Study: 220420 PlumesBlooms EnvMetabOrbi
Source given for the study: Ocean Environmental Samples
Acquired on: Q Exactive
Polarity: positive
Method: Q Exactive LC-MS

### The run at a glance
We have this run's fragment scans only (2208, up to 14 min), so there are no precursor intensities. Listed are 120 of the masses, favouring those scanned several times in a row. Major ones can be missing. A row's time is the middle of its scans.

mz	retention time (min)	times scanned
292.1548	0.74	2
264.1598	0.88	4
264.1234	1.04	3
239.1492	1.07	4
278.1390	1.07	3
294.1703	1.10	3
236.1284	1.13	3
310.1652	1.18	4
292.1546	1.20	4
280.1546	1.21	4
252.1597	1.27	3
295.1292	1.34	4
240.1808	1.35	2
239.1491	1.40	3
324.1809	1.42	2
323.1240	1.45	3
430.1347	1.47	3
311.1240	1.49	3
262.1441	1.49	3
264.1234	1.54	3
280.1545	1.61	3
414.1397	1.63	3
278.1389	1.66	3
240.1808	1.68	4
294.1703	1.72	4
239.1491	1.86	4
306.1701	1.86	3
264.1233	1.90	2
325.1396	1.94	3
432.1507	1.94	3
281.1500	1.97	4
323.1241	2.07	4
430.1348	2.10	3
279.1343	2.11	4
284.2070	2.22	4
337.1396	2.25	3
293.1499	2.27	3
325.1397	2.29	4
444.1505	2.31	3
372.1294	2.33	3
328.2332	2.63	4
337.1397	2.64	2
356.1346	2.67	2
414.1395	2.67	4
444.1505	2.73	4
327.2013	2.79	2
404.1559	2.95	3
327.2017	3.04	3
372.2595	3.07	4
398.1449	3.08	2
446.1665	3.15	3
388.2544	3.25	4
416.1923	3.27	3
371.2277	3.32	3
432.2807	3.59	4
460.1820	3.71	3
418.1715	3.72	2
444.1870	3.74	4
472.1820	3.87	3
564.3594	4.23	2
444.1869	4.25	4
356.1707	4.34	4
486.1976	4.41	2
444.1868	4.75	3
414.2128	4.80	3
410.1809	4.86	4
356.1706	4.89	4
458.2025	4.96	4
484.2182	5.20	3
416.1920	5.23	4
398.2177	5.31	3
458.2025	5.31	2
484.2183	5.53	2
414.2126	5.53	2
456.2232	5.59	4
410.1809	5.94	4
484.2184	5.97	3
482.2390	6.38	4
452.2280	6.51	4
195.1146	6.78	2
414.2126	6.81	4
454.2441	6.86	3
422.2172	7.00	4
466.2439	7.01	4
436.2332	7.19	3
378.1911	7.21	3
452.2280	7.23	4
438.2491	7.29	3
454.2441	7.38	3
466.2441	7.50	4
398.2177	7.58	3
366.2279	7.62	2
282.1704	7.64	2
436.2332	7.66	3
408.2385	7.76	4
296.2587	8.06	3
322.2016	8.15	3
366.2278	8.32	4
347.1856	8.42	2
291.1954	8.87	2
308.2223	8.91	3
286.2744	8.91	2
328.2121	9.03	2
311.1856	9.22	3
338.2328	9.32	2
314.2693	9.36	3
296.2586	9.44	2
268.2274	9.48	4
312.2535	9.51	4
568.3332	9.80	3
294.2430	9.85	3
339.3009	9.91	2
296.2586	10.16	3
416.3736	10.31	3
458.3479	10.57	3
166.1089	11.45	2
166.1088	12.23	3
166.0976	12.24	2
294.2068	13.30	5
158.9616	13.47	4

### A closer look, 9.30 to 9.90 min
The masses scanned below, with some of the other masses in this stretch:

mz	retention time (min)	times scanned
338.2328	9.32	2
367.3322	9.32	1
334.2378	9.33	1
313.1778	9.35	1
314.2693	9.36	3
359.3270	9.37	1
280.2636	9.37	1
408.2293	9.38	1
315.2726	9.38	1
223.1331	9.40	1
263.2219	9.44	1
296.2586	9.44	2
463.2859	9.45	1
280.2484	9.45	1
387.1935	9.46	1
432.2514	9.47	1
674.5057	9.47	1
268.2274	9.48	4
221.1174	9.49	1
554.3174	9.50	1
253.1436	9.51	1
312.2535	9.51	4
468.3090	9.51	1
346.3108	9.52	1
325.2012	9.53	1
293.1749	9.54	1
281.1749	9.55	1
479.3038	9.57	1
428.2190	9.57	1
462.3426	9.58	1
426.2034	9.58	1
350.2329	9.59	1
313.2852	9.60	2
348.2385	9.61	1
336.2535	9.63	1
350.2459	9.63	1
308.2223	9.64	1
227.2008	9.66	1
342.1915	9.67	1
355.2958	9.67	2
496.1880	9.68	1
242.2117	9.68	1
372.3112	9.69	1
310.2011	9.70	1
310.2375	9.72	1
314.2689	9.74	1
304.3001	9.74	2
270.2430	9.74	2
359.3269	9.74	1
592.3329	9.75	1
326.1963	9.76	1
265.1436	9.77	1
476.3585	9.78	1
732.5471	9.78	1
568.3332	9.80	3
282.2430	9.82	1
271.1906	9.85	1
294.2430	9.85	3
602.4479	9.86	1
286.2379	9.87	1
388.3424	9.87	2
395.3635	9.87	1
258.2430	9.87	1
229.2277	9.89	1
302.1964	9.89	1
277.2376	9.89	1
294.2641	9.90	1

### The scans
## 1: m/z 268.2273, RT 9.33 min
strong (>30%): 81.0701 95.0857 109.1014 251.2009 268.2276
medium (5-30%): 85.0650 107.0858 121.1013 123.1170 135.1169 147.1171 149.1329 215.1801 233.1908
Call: Composition C16H30NO2+; not identified further. Confidence 0.97.
Fragment ions: 81.0701 C6H9+ loss of C10H21NO2; 85.0650 C5H9O+ loss of C11H21NO; 95.0857 C7H11+ loss of C9H19NO2; 107.0858 C8H11+ loss of C8H19NO2; 109.1014 C8H13+ loss of C8H17NO2; 121.1013 C9H13+ loss of C7H17NO2; 123.1170 C9H15+ loss of C7H15NO2; 135.1169 C10H15+ loss of C6H15NO2; 147.1171 C11H15+; 149.1329 C11H17+ loss of C5H13NO2; 215.1801 C16H23+ loss of 2 H2O + NH3; 233.1908 C16H25O+ loss of H2O + NH3; 251.2009 C16H27O2+ loss of NH3; 268.2276 precursor

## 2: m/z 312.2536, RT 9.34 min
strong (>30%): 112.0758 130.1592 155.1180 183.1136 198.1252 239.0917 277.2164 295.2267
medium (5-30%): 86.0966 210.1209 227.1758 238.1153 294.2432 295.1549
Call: Composition C18H34NO3+; not identified further. Confidence 0.93.
Fragment ions: 86.0966 C5H12N+; 112.0758 C6H10NO+; 130.1592 C8H20N+ loss of C10H14O3; 277.2164 C18H29O2+ loss of H2O + NH3; 294.2432 C18H32NO2+ loss of H2O; 295.2267 C18H31O3+ loss of NH3

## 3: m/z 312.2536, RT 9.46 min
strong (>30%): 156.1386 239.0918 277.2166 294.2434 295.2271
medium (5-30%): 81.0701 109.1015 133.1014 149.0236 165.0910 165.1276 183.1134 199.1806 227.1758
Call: Composition C18H34NO3+; not identified further. Confidence 0.97.
Fragment ions: 81.0701 C6H9+; 109.1015 C8H13+; 133.1014 C10H13+; 156.1386 C9H18NO+ loss of C9H16O2; 165.0910 C10H13O2+; 165.1276 C11H17O+ loss of C7H17NO2; 277.2166 C18H29O2+ loss of H2O + NH3; 294.2434 C18H32NO2+ loss of H2O; 295.2271 C18H31O3+ loss of NH3

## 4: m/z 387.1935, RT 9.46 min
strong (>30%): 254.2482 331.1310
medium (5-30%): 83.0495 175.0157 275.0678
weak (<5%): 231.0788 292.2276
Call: Likely formula C21H26N2O5 ([M+H]+, ion C21H27N2O5+). Some main peaks are unassigned, so the spectrum may be mixed.

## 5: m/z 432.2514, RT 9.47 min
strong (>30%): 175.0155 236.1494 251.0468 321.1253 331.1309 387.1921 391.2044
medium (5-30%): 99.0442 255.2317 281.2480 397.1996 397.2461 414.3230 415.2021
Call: By mass alone: 99.0442 C5H7O2+. Formula candidates: C21H39NO6P+, score 0.11.

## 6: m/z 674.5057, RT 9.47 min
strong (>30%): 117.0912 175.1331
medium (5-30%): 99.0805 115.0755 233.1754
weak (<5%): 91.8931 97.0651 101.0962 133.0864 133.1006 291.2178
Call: [M+NH4]+ of C33H68O12, probably PPG (11), CC(O)COC(C)COC(C)COC(C)COC(C)COC(C)COC(C)COC(C)COC(C)COC(C)COC(C)CO. Confidence 0.71. Likely class: Organooxygen compounds.
Fragment ions: 99.0805 C6H11O+; 101.0962 C6H13O+; 115.0755 C6H11O2+; 117.0912 C6H13O2+; 175.1331 C9H19O3+; 233.1754 C12H25O4+
Chance of each structure for C33H68O12 [M+NH4]+: PPG (11), CC(O)COC(C)COC(C)COC(C)COC(C)COC(C)COC(C)COC(C)COC(C)COC(C)COC(C)CO (71%); not listed (29%)

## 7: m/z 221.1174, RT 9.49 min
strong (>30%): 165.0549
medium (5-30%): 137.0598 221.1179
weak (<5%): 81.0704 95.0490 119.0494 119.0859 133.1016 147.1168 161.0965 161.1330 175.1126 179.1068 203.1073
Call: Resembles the [M+H]+ spectrum of 1-[3-hydroxy-2-(2-hydroxypropan-2-yl)-2,3-dihydro-1-benzofuran-5-yl]ethanone (CC(=O)c1ccc2c(c1)C(O)C(C(C)(C)O)O2, m/z 237.1121); the precursor differs by -O. Likely C13H16O3, observed as [M+H]+. The link is tentative.
Fragment ions: 95.0490 C6H7O+ loss of C7H10O2; 119.0494 C8H7O+ loss of C5H10O2; 133.1016 C10H13+ loss of C3H4O3; 137.0598 C8H9O2+ loss of C5H8O; 161.0965 C11H13O+ loss of C2H4O2; 165.0549 C9H9O3+ loss of C4H8; 175.1126 C12H15O+ loss of CH2O2; 203.1073 C13H15O2+ loss of H2O; 221.1179 precursor

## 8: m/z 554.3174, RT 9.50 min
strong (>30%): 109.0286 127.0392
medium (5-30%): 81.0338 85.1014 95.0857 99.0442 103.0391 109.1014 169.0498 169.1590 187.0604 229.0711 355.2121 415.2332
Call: Likely formula C25H44O12 ([M+NH4]+, ion C25H48NO12+). This scan alone may not settle the call. Confidence 0.92.
Fragment ions: 81.0338 C5H5O+; 85.1014 C6H13+; 95.0857 C7H11+; 99.0442 C5H7O2+; 103.0391 C4H7O3+; 109.0286 C6H5O2+; 109.1014 C8H13+; 127.0392 C6H7O3+; 169.0498 C8H9O4+; 169.1590 C11H21O+; 187.0604 C8H11O5+; 229.0711 C10H13O6+

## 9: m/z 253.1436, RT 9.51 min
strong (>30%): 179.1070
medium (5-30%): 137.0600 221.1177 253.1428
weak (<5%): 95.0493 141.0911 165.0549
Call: Likely formula C14H20O4 ([M+H]+, ion C14H21O4+). Confidence 0.90.
Fragment ions: 95.0493 C6H7O+ loss of C8H14O3; 137.0600 C8H9O2+ loss of C6H12O2; 179.1070 C11H15O2+ loss of C3H6O2; 221.1177 C13H17O3+ loss of CH4O; 253.1428 precursor

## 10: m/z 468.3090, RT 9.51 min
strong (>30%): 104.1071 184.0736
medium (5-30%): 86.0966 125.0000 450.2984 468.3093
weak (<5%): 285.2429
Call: Fragments are those of a lysophosphatidylcholine. Mass fits LPC 14:0, C22H46NO7P, as [M+H]+.
Fragment ions: 86.0966 C5H12N+; 104.1071 C5H14NO+; 125.0000 C2H6O4P+; 184.0736 C5H15NO4P+; 450.2984 C22H45NO6P+ loss of H2O; 468.3093 precursor

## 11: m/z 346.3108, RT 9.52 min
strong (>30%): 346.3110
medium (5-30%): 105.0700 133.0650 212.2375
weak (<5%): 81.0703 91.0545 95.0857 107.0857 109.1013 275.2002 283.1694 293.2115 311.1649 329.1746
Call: Likely formula C23H40NO ([M]+, ion C23H40NO+). Confidence 0.77.
Fragment ions: 81.0703 C6H9+; 91.0545 C7H7+; 95.0857 C7H11+; 105.0700 C8H9+; 133.0650 C9H9O+; 212.2375 C14H30N+ loss of C9H10O; 346.3110 precursor
Chance of each structure for C23H40NO [M]+: CCCCCCCCCCCC[N+](C)(C)Cc1ccc(C(C)=O)cc1 (in silico) (18%); not listed (82%)

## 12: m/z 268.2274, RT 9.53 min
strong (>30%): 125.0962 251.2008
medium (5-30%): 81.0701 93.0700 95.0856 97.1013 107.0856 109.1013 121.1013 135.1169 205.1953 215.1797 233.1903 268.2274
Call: Composition C16H30NO2+; not identified further. Confidence 0.99.
Fragment ions: 81.0701 C6H9+ loss of C10H21NO2; 93.0700 C7H9+ loss of C9H21NO2; 95.0856 C7H11+ loss of C9H19NO2; 97.1013 C7H13+ loss of C9H17NO2; 107.0856 C8H11+ loss of C8H19NO2; 109.1013 C8H13+ loss of C8H17NO2; 121.1013 C9H13+ loss of C7H17NO2; 125.0962 C8H13O+ loss of C8H17NO; 135.1169 C10H15+ loss of C6H15NO2; 205.1953 C15H25+ loss of CH5NO2; 215.1797 C16H23+ loss of 2 H2O + NH3; 233.1903 C16H25O+ loss of H2O + NH3; 251.2008 C16H27O2+ loss of NH3; 268.2274 precursor

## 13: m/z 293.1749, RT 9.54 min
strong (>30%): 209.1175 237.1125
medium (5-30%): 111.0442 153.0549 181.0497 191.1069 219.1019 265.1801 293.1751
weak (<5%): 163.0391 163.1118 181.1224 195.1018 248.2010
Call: Likely formula C17H24O4 ([M+H]+, ion C17H25O4+). Confidence 0.83.
Fragment ions: 111.0442 C6H7O2+ loss of C11H18O2; 153.0549 C8H9O3+ loss of C9H16O; 163.1118 C11H15O+ loss of C6H10O3; 181.0497 C9H9O4+ loss of C8H16; 181.1224 C11H17O2+ loss of C6H8O2; 191.1069 C12H15O2+ loss of C5H10O2; 195.1018 C11H15O3+ loss of C6H10O; 209.1175 C12H17O3+ loss of C5H8O; 219.1019 C13H15O3+ loss of C4H10O; 237.1125 C13H17O4+ loss of C4H8; 265.1801 C16H25O3+ loss of CO; 293.1751 precursor

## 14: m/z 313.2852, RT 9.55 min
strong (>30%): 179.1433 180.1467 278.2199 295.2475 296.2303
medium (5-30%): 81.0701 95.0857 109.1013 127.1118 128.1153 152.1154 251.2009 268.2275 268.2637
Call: Composition C18H37N2O2+; not identified further. This ion alone may not settle the call. Some main peaks are unassigned, so the spectrum may be mixed.

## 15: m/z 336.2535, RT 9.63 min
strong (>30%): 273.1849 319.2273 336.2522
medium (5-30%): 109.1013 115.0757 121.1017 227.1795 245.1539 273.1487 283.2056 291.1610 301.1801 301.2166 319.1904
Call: Likely formula C20H30O3 ([M+NH4]+, ion C20H34NO3+). Confidence 0.93.
Fragment ions: 109.1013 C8H13+; 115.0757 C6H11O2+; 121.1017 C9H13+; 227.1795 C17H23+; 273.1849 C18H25O2+; 283.2056 C20H27O+ loss of 2 H2O + NH3; 301.2166 C20H29O2+ loss of H2O + NH3; 319.2273 C20H31O3+ loss of NH3; 336.2522 precursor

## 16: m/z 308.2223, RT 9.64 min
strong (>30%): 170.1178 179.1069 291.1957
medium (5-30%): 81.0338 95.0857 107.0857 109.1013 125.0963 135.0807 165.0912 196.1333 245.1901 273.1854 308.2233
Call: Composition C18H30NO3+; not identified further. Confidence 0.99.
Fragment ions: 81.0338 C5H5O+; 95.0857 C7H11+; 107.0857 C8H11+; 109.1013 C8H13+ loss of C10H17NO3; 125.0963 C8H13O+ loss of C10H17NO2; 135.0807 C9H11O+ loss of C9H19NO2; 165.0912 C10H13O2+ loss of C8H17NO; 170.1178 C9H16NO2+ loss of C9H14O; 179.1069 C11H15O2+ loss of C7H15NO; 196.1333 C11H18NO2+ loss of C7H12O; 245.1901 C17H25O+ loss of CH5NO2; 273.1854 C18H25O2+ loss of H2O + NH3; 291.1957 C18H27O3+ loss of NH3; 308.2233 precursor

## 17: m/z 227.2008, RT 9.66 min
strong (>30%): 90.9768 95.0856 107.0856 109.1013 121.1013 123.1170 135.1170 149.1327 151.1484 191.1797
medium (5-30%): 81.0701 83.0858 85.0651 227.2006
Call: Composition C14H27O2+; not identified further. Confidence 1.00.
Fragment ions: 81.0701 C6H9+ loss of C8H18O2; 83.0858 C6H11+ loss of C8H16O2; 85.0651 C5H9O+ loss of C9H18O; 95.0856 C7H11+ loss of C7H16O2; 107.0856 C8H11+; 109.1013 C8H13+ loss of C6H14O2; 121.1013 C9H13+; 123.1170 C9H15+ loss of C5H12O2; 149.1327 C11H17+; 151.1484 C11H19+ loss of C3H8O2; 191.1797 C14H23+ loss of 2 H2O; 227.2006 precursor

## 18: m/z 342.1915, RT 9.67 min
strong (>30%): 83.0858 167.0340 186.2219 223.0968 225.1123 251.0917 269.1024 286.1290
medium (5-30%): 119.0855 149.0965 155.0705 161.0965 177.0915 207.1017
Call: Composition C17H28NO6+; not identified further. Confidence 0.97.
Fragment ions: 83.0858 C6H11+; 119.0855 C9H11+; 149.0965 C10H13O+ loss of C7H15NO5; 155.0705 C8H11O3+ loss of C9H17NO3; 161.0965 C11H13O+ loss of C6H15NO5; 167.0340 C8H7O4+ loss of C9H21NO2; 177.0915 C11H13O2+ loss of C6H15NO4; 207.1017 C12H15O3+ loss of C5H13NO3; 223.0968 C12H15O4+ loss of C5H13NO2; 225.1123 C12H17O4+ loss of C5H11NO2; 269.1024 C13H17O6+ loss of C4H11N; 286.1290 C13H20NO6+ loss of C4H8

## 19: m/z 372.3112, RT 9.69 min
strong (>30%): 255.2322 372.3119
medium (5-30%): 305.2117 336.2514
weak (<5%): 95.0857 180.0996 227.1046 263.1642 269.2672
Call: Tentative composition C21H42NO4+. Confidence 0.68.
Fragment ions: 255.2322 C16H31O2+ loss of C5H11NO2; 372.3119 precursor

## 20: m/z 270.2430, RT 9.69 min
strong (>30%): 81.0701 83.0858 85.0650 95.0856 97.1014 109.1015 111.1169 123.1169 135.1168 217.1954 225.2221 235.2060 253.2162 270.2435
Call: Composition C16H32NO2+; not identified further. Confidence 0.99.
Fragment ions: 81.0701 C6H9+ loss of C10H23NO2; 83.0858 C6H11+ loss of C10H21NO2; 85.0650 C5H9O+ loss of C11H23NO; 95.0856 C7H11+ loss of C9H21NO2; 97.1014 C7H13+ loss of C9H19NO2; 109.1015 C8H13+ loss of C8H19NO2; 111.1169 C8H15+ loss of C8H17NO2; 123.1169 C9H15+ loss of C7H17NO2; 135.1168 C10H15+; 217.1954 C16H25+ loss of 2 H2O + NH3; 225.2221 C15H29O+ loss of CH3NO; 235.2060 C16H27O+ loss of H2O + NH3; 253.2162 C16H29O2+ loss of NH3; 270.2435 precursor

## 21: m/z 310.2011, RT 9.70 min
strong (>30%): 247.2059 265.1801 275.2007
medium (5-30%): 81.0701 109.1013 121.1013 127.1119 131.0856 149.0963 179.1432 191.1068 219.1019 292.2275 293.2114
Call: Composition C17H28NO4+; not identified further. Confidence 0.91.
Fragment ions: 81.0701 C6H9+; 109.1013 C8H13+; 121.1013 C9H13+ loss of C8H15NO4; 127.1119 C8H15O+ loss of C9H13NO3; 131.0856 C10H11+ loss of C7H17NO4; 149.0963 C10H13O+ loss of C7H15NO3; 179.1432 C12H19O+ loss of C5H9NO3; 191.1068 C12H15O2+ loss of C5H13NO2; 265.1801 C16H25O3+ loss of CH3NO

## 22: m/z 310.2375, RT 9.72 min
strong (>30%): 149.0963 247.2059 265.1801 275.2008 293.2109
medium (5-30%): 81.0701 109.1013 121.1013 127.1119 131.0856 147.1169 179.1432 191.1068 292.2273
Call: Composition C18H32NO3+; not identified further. Confidence 1.00.
Fragment ions: 81.0701 C6H9+; 109.1013 C8H13+; 121.1013 C9H13+ loss of C9H19NO3; 127.1119 C8H15O+ loss of C10H17NO2; 131.0856 C10H11+; 147.1169 C11H15+ loss of C7H17NO3; 149.0963 C10H13O+ loss of C8H19NO2; 179.1432 C12H19O+ loss of C6H13NO2; 247.2059 C17H27O+ loss of CH5NO2; 265.1801 C16H25O3+ loss of C2H7N; 275.2008 C18H27O2+ loss of H2O + NH3; 292.2273 C18H30NO2+ loss of H2O; 293.2109 C18H29O3+ loss of NH3

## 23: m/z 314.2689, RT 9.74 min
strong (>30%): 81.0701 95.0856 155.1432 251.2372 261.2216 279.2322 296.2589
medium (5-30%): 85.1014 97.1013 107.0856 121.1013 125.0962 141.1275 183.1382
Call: Composition C18H36NO3+; not identified further. Confidence 1.00.
Fragment ions: 81.0701 C6H9+; 85.1014 C6H13+; 95.0856 C7H11+; 97.1013 C7H13+; 107.0856 C8H11+; 121.1013 C9H13+; 125.0962 C8H13O+ loss of C10H23NO2; 141.1275 C9H17O+ loss of C9H19NO2; 155.1432 C10H19O+ loss of C8H17NO2; 183.1382 C11H19O2+ loss of C7H17NO; 251.2372 C17H31O+ loss of CH5NO2; 261.2216 C18H29O+ loss of 2 H2O + NH3; 279.2322 C18H31O2+ loss of H2O + NH3; 296.2589 C18H34NO2+ loss of H2O

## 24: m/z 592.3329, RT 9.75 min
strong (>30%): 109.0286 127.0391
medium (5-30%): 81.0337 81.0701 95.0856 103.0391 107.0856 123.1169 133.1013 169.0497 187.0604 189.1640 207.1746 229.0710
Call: Likely formula C28H46O12 ([M+NH4]+, ion C28H50NO12+). Confidence 0.99.
Fragment ions: 81.0337 C5H5O+; 81.0701 C6H9+; 95.0856 C7H11+; 103.0391 C4H7O3+; 107.0856 C8H11+; 109.0286 C6H5O2+; 123.1169 C9H15+; 127.0391 C6H7O3+; 133.1013 C10H13+; 169.0497 C8H9O4+; 187.0604 C8H11O5+; 189.1640 C14H21+; 207.1746 C14H23O+; 229.0710 C10H13O6+

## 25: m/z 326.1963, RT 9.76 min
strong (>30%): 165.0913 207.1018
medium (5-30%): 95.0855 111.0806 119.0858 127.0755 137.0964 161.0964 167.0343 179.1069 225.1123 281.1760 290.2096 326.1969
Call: Composition C17H28NO5+; not identified further. Confidence 0.92.
Fragment ions: 95.0855 C7H11+; 111.0806 C7H11O+; 119.0858 C9H11+; 127.0755 C7H11O2+ loss of C10H17NO3; 137.0964 C9H13O+ loss of C8H15NO4; 161.0964 C11H13O+ loss of C6H15NO4; 165.0913 C10H13O2+ loss of C7H15NO3; 167.0343 C8H7O4+ loss of C9H21NO; 179.1069 C11H15O2+ loss of C6H13NO3; 207.1018 C12H15O3+ loss of C5H13NO2; 225.1123 C12H17O4+ loss of C5H11NO; 281.1760 C16H25O4+ loss of CH3NO; 326.1969 precursor

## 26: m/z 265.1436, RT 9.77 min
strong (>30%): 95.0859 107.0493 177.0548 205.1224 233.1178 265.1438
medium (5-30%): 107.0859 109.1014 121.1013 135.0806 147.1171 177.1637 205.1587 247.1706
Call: Composition C15H21O4+; not identified further. Confidence 1.00.
Fragment ions: 95.0859 C7H11+ loss of C8H10O4; 107.0493 C7H7O+ loss of C8H14O3; 107.0859 C8H11+ loss of C7H10O4; 109.1014 C8H13+ loss of C7H8O4; 121.1013 C9H13+ loss of C6H8O4; 135.0806 C9H11O+ loss of C6H10O3; 147.1171 C11H15+ loss of C4H6O4; 177.0548 C10H9O3+ loss of C5H12O; 177.1637 C13H21+ loss of C2O4; 205.1224 C13H17O2+ loss of C2H4O2; 233.1178 C14H17O3+ loss of CH4O; 265.1438 precursor

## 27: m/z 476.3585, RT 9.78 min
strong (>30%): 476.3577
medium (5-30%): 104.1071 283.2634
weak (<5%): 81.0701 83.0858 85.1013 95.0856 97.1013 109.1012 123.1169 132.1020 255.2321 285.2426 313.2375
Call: Tentative composition C25H50NO7+. This scan alone may not settle the call. Confidence 0.69.
Fragment ions: 81.0701 C6H9+; 83.0858 C6H11+; 85.1013 C6H13+; 95.0856 C7H11+; 97.1013 C7H13+; 104.1071 C5H14NO+; 109.1012 C8H13+; 123.1169 C9H15+; 132.1020 C6H14NO2+; 255.2321 C16H31O2+; 283.2634 C18H35O2+ loss of C7H15NO5; 285.2426 C17H33O3+ loss of C8H17NO4; 313.2375 C18H33O4+ loss of C7H17NO3; 476.3577 precursor

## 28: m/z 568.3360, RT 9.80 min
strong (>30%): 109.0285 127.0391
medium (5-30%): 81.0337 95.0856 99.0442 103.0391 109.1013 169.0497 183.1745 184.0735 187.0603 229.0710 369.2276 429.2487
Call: Likely formula C26H46O12 ([M+NH4]+, ion C26H50NO12+). Confidence 0.99. Likely class: Saccharolipids.
Fragment ions: 81.0337 C5H5O+; 95.0856 C7H11+; 99.0442 C5H7O2+; 103.0391 C4H7O3+; 109.0285 C6H5O2+; 109.1013 C8H13+; 127.0391 C6H7O3+; 169.0497 C8H9O4+; 183.1745 C12H23O+; 187.0603 C8H11O5+; 229.0710 C10H13O6+

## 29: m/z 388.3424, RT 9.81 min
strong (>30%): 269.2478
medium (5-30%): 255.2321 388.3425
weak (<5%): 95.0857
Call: Composition C22H46NO4+; not identified further. Confidence 0.95.
Fragment ions: 255.2321 C16H31O2+ loss of C6H15NO2; 269.2478 C17H33O2+ loss of C5H13NO2; 388.3425 precursor

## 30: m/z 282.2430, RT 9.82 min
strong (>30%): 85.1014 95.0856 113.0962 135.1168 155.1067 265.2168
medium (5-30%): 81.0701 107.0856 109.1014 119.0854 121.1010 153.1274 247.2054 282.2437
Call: Tentative composition C17H32NO2+. This ion alone may not settle the call. Confidence 0.87.
Fragment ions: 81.0701 C6H9+; 85.1014 C6H13+ loss of C11H19NO2; 95.0856 C7H11+ loss of C10H21NO2; 107.0856 C8H11+ loss of C9H21NO2; 109.1014 C8H13+ loss of C9H19NO2; 113.0962 C7H13O+ loss of C10H19NO; 119.0854 C9H11+; 121.1010 C9H13+ loss of C8H19NO2; 135.1168 C10H15+ loss of C7H17NO2; 153.1274 C10H17O+ loss of C7H15NO; 155.1067 C9H15O2+ loss of C8H17N; 247.2054 C17H27O+ loss of H2O + NH3; 265.2168 C17H29O2+ loss of NH3; 282.2437 precursor

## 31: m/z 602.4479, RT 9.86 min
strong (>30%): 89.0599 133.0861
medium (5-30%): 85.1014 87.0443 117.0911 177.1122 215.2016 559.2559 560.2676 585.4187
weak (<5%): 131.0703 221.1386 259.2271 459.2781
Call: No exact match. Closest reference: Polidocanol, CCCCCCCCCCCCOCCOCCOCCOCCOCCOCCOCCOCCOCCO ([M+NH4]+ 600.4681), shifted by +1.9793 (+O -CH2). So [M+NH4]+ of C29H60O11. Treat the relationship as a lead only.
Fragment ions: 85.1014 C6H13+; 87.0443 C4H7O2+; 89.0599 C4H9O2+; 117.0911 C6H13O2+; 131.0703 C6H11O3+; 133.0861 C6H13O3+; 177.1122 C8H17O4+; 215.2016 C13H27O2+; 221.1386 C10H21O5+; 259.2271 C15H31O3+

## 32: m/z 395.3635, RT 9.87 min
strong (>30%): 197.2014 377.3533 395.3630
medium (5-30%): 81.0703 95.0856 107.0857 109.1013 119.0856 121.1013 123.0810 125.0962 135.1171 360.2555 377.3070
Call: Tentative composition C24H47N2O2+. Confidence 0.87.
Fragment ions: 81.0703 C6H9+; 95.0856 C7H11+; 107.0857 C8H11+; 109.1013 C8H13+; 119.0856 C9H11+; 121.1013 C9H13+; 123.0810 C8H11O+; 125.0962 C8H13O+; 135.1171 C10H15+; 197.2014 C12H25N2+ loss of C12H22O2; 377.3533 C24H45N2O+ loss of H2O; 395.3630 precursor

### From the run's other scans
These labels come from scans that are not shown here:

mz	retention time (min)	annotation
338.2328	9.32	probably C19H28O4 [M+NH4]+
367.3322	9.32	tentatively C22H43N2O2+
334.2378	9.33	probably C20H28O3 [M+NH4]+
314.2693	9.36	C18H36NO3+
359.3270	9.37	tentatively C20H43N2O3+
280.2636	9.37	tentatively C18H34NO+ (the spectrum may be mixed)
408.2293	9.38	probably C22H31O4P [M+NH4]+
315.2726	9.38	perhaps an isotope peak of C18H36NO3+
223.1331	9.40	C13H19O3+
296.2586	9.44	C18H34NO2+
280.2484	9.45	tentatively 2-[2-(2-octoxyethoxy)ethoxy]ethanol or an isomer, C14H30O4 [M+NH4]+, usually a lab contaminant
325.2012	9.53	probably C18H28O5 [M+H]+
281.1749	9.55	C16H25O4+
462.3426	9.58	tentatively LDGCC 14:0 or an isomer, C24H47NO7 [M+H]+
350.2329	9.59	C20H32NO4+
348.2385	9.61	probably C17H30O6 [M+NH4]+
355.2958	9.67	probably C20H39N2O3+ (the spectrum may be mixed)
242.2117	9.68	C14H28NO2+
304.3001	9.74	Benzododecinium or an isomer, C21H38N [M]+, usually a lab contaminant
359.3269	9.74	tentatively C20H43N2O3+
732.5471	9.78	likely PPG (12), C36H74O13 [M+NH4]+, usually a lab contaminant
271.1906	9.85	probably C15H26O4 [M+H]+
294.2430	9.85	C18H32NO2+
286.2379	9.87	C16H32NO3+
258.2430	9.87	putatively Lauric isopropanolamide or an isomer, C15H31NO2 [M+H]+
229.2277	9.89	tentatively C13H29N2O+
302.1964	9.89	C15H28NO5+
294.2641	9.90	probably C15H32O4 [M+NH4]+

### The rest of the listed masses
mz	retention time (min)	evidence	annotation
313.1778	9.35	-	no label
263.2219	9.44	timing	probably [M+H]+ of the molecule that gives 280.2484 (tentatively 2-[2-(2-octoxyethoxy)ethoxy]ethanol or an isomer), usually a lab contaminant
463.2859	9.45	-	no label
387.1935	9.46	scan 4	probably C21H26N2O5 [M+H]+ (the spectrum may be mixed)
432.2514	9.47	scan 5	no label
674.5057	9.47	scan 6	likely PPG (11), C33H68O12 [M+NH4]+, usually a lab contaminant
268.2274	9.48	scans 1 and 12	C16H30NO2+
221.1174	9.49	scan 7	probably C13H16O3 [M+H]+
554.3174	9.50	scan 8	probably C25H44O12 [M+NH4]+
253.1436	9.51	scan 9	probably C14H20O4 [M+H]+
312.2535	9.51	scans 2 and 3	C18H34NO3+
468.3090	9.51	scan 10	LPC 14:0, C22H46NO7P [M+H]+
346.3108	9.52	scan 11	probably C23H40NO [M]+
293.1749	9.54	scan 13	probably C17H24O4 [M+H]+
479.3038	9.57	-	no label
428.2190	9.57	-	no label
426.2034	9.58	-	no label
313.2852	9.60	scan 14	probably C18H37N2O2+ (the spectrum may be mixed)
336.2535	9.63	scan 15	probably C20H30O3 [M+NH4]+
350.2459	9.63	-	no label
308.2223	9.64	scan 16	C18H30NO3+
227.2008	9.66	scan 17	C14H27O2+
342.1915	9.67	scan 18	C17H28NO6+
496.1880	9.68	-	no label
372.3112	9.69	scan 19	tentatively C21H42NO4+
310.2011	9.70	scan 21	C17H28NO4+
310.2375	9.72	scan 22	C18H32NO3+
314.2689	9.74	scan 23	C18H36NO3+
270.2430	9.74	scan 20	C16H32NO2+
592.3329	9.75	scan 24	probably C28H46O12 [M+NH4]+
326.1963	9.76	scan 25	C17H28NO5+
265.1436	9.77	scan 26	C15H21O4+
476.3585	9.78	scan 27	tentatively C25H50NO7+
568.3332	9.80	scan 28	probably C26H46O12 [M+NH4]+
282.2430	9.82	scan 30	tentatively C17H32NO2+
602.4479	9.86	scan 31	probably C29H60O11 [M+NH4]+
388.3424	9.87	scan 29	C22H46NO4+
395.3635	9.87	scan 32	tentatively C24H47N2O2+
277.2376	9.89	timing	probably [M+H]+ of the molecule that gives 294.2641 (C15H32O4)

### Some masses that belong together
- At 9.45 min, 2 masses probably come from one molecule, tentatively 2-[2-(2-octoxyethoxy)ethoxy]ethanol or an isomer (C14H30O4), usually a lab contaminant: 280.2484 [M+NH4]+ and 263.2219 [M+H]+.
- At 9.90 min, 2 masses probably come from one molecule, C15H32O4: 294.2641 [M+NH4]+ and 277.2376 [M+H]+.